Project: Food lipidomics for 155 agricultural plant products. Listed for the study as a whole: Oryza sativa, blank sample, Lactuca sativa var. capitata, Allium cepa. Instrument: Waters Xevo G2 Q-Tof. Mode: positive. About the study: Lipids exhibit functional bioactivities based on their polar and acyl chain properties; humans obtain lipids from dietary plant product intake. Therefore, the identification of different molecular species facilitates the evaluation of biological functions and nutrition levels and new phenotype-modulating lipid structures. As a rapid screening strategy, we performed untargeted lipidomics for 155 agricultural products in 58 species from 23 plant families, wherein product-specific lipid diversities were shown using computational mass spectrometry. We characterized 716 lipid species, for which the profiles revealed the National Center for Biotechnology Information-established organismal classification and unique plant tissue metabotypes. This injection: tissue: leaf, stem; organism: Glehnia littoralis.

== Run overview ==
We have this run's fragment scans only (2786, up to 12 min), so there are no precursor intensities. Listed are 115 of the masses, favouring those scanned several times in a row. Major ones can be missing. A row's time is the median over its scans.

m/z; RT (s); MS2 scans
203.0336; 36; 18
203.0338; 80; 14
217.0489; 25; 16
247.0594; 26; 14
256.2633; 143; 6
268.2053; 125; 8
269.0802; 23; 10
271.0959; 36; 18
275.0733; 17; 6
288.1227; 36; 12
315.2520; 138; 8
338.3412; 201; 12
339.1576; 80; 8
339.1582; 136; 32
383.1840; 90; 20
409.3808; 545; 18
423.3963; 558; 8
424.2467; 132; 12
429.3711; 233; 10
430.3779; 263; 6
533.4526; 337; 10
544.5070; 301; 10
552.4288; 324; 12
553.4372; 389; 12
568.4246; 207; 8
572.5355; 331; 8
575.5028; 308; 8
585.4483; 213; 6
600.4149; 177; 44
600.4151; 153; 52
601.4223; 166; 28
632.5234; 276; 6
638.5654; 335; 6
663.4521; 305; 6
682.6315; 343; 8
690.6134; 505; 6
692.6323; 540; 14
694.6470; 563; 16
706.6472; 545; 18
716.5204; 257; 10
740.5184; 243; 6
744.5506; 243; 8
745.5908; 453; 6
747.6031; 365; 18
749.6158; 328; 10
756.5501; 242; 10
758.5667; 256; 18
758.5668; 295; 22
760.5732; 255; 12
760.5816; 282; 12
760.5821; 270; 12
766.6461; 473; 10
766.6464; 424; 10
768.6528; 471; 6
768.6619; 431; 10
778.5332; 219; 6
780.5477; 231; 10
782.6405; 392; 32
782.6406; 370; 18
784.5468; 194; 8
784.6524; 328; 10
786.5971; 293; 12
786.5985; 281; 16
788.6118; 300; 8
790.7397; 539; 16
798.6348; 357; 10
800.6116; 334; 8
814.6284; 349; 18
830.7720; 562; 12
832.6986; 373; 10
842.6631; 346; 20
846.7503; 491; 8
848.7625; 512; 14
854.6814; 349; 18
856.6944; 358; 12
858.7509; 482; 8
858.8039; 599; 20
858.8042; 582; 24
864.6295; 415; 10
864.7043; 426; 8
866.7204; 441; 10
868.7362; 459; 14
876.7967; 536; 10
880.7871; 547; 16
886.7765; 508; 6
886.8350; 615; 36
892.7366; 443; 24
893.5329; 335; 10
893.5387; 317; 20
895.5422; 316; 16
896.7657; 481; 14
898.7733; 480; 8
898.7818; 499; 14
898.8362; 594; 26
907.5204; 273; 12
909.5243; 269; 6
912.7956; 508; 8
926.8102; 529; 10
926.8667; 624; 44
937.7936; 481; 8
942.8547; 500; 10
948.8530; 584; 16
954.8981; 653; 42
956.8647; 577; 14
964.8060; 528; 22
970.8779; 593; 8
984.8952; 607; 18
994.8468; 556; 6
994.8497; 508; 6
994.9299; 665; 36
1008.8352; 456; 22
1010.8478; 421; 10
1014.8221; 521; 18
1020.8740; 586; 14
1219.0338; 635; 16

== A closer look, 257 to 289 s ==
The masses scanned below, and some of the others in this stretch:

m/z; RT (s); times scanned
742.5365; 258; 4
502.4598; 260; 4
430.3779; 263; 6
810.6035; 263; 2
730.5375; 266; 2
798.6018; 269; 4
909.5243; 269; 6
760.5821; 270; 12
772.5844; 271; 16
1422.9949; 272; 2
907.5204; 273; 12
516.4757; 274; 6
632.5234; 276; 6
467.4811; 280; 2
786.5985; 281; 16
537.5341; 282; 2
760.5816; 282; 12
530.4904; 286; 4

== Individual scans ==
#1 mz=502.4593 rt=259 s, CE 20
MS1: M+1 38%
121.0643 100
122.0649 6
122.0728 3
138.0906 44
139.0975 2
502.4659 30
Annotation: Fragment formulas: 138.0906 C8H12NO+, 121.0643 C8H9O+. [M+H]+ of C33H59NO2; probably N-[2-(4-hydroxyphenyl)ethyl]pentacosanamide, CCCCCCCCCCCCCCCCCCCCCCCCC(=O)NCCc1ccc(O)cc1 or a near isomer. Likely class: Phenols.
Structure candidates for C33H59NO2 [M+H]+, most likely first: N-[2-(4-hydroxyphenyl)ethyl]pentacosanamide, CCCCCCCCCCCCCCCCCCCCCCCCC(=O)NCCc1ccc(O)cc1 39%; not listed 61%

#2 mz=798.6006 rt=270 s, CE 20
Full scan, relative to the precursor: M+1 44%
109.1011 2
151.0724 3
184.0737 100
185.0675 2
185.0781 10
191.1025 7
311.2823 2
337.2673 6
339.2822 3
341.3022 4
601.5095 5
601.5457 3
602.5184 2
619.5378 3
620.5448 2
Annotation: Tentative composition C45H85NO8P+. Likely class: Glycerophospholipids.

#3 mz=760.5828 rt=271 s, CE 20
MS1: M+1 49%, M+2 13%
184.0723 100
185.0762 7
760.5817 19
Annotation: Ion C42H83NO8P+, likely [M+H]+ of C42H82NO8P; structure open. Likely class: Glycerophospholipids.

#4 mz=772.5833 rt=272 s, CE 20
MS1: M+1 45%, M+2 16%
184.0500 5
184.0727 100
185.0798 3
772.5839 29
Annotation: Ion C43H83NO8P+, likely [M+H]+ of C43H82NO8P; structure open. Likely class: Glycerophospholipids. This scan alone may not settle the call.

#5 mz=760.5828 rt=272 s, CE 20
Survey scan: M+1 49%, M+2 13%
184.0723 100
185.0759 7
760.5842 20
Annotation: Ion C42H83NO8P+, likely [M+H]+ of C42H82NO8P; structure open. Likely class: Glycerophospholipids.

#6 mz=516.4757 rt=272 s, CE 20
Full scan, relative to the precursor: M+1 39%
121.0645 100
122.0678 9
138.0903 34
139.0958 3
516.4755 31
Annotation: Peaks explained: 138.0903 C8H12NO+, 121.0645 C8H9O+. [M+H]+ of C34H61NO2; a weak lead is N-[2-(4-hydroxyphenyl)ethyl]hexacosanamide, CCCCCCCCCCCCCCCCCCCCCCCCCC(=O)NCCc1ccc(O)cc1 or something close to it. Likely class: Phenols.

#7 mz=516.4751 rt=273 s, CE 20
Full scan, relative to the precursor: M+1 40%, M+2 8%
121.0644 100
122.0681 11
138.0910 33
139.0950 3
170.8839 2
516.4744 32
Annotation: Fragment formulas: 138.0910 C8H12NO+, 121.0644 C8H9O+. [M+H]+ of C34H61NO2; a weak lead is N-[2-(4-hydroxyphenyl)ethyl]hexacosanamide, CCCCCCCCCCCCCCCCCCCCCCCCCC(=O)NCCc1ccc(O)cc1 or something close to it. Likely class: Phenols.

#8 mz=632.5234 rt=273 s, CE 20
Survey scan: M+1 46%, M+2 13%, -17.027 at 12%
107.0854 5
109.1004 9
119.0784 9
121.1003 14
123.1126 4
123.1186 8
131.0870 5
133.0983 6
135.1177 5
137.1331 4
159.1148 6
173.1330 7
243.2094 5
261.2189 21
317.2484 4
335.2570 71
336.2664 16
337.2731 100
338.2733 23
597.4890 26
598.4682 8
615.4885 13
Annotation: Assigned product ions: 337.2731 C21H37O3+, 335.2570 C21H35O3+. DG 18:2_18:3, C39H66O5, [M+NH4]+; diacylglycerol by its class-specific fragments.

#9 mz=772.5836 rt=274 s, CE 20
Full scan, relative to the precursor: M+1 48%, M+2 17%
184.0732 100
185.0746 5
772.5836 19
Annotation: Ion C43H83NO8P+, likely [M+H]+ of C43H82NO8P; structure open. Likely class: Glycerophospholipids. This scan alone may not settle the call.

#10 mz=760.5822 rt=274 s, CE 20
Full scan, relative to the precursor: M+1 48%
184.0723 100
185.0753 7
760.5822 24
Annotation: Ion C42H83NO8P+, likely [M+H]+ of C42H82NO8P; structure open. Likely class: Glycerophospholipids.

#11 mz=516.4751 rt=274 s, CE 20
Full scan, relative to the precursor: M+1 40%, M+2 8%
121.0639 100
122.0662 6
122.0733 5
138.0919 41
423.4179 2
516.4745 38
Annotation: Assigned product ions: 138.0919 C8H12NO+, 121.0639 C8H9O+. [M+H]+ of C34H61NO2; a weak lead is N-[2-(4-hydroxyphenyl)ethyl]hexacosanamide, CCCCCCCCCCCCCCCCCCCCCCCCCC(=O)NCCc1ccc(O)cc1 or something close to it. Likely class: Phenols.

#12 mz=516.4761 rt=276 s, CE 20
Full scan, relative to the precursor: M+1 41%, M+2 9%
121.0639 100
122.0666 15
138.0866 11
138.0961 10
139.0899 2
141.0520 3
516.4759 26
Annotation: Formula candidates: C34H62NO2+, score 0.50. Top candidate: [M+H]+ of C34H61NO2.

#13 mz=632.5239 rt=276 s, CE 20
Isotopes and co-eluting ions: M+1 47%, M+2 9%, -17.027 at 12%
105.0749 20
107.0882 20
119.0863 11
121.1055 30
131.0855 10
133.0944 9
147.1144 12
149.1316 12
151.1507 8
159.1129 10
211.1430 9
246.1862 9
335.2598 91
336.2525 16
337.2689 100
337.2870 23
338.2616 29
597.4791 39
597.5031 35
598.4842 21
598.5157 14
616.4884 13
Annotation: Assigned ions: 616.4884 C38H66NO5+, 598.4842 C38H64NO4+, 337.2870 C25H37+, 336.2525 C20H34NO3+. The ion is C39H70NO5+.

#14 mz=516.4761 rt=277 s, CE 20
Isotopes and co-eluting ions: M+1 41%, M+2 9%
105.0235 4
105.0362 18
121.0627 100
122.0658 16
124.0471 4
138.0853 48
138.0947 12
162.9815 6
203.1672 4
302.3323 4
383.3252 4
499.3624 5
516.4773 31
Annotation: The ion is C34H62NO2+. This scan alone may not settle the call. Much of the strong signal is not assigned to this ion.

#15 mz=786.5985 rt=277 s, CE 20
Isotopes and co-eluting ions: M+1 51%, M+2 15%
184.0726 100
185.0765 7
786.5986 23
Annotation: The ion is C44H85NO8P+. Likely class: Glycerophospholipids. This scan alone may not settle the call.

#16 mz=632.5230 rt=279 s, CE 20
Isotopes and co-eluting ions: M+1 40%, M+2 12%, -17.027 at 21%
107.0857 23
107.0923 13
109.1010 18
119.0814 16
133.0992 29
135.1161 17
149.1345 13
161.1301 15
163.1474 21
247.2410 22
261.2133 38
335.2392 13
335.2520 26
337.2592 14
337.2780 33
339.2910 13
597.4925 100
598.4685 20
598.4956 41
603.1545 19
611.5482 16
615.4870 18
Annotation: Assigned ions: 247.2410 C18H31+, 163.1474 C12H19+, 135.1161 C10H15+, 109.1010 C8H13+, 107.0857 C8H11+. The ion is C39H70NO5+.

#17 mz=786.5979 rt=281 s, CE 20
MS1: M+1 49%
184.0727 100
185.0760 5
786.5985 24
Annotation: Tentative composition C44H85NO8P+. Likely class: Glycerophospholipids.

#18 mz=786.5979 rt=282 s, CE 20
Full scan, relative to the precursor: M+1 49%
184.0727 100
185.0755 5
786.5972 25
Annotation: The ion is C44H85NO8P+. Likely class: Glycerophospholipids. This scan alone may not settle the call.

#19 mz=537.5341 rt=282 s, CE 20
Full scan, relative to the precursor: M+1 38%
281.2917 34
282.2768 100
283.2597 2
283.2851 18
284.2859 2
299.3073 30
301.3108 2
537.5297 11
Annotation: [M+H]+ of C34H68N2O2; a weak lead is N-[2-(hexadecanoylamino)ethyl]hexadecanamide, CCCCCCCCCCCCCCCC(=O)NCCNC(=O)CCCCCCCCCCCCCCC or something close to it. Likely class: Fatty Acyls.

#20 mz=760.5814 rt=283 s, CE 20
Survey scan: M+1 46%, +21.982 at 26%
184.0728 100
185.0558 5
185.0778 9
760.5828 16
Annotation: Probably PC 34:1, C42H82NO8P, as [M+H]+.

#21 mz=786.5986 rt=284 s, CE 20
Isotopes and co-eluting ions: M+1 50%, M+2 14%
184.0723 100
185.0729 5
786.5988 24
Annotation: The ion is C44H85NO8P+. Likely class: Glycerophospholipids. This scan alone may not settle the call.

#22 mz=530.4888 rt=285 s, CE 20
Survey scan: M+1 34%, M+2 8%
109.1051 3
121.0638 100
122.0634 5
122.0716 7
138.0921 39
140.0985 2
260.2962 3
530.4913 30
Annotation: Fragments: 138.0921 C8H12NO+, 121.0638 C8H9O+. [M+H]+ of C35H63NO2; a weak lead is N-[2-(4-hydroxyphenyl)ethyl]heptacosanamide, CCCCCCCCCCCCCCCCCCCCCCCCCCC(=O)NCCc1ccc(O)cc1 or something close to it. Likely class: Phenols.

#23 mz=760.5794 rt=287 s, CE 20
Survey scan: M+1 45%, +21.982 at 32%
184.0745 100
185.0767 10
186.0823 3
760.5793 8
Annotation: Probably PC 34:2, C42H80NO8P, as [M+H]+. What was isolated is the M+2 isotope of that ion.

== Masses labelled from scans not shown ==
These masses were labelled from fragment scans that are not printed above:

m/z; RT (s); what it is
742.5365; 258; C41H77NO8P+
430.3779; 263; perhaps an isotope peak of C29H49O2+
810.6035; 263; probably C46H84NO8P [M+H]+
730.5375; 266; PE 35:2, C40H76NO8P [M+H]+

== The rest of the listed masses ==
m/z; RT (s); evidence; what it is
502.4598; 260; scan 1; likely N-[2-(4-hydroxyphenyl)ethyl]pentacosanamide or an isomer, C33H59NO2 [M+H]+
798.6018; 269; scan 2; tentatively C45H85NO8P+
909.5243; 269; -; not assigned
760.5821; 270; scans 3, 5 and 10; probably C42H82NO8P [M+H]+
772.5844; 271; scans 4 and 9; probably C43H82NO8P [M+H]+
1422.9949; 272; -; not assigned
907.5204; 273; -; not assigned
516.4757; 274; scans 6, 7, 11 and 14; tentatively N-[2-(4-hydroxyphenyl)ethyl]hexacosanamide or an isomer, C34H61NO2 [M+H]+
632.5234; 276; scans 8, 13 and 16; DG 18:2_18:3, C39H66O5 [M+NH4]+
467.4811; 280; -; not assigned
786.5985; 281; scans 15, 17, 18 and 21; probably C44H85NO8P+
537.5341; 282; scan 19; tentatively N-[2-(hexadecanoylamino)ethyl]hexadecanamide or an isomer, C34H68N2O2 [M+H]+, usually a lab contaminant
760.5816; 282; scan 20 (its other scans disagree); likely PC 34:1, C42H82NO8P [M+H]+
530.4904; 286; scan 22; tentatively N-[2-(4-hydroxyphenyl)ethyl]heptacosanamide or an isomer, C35H63NO2 [M+H]+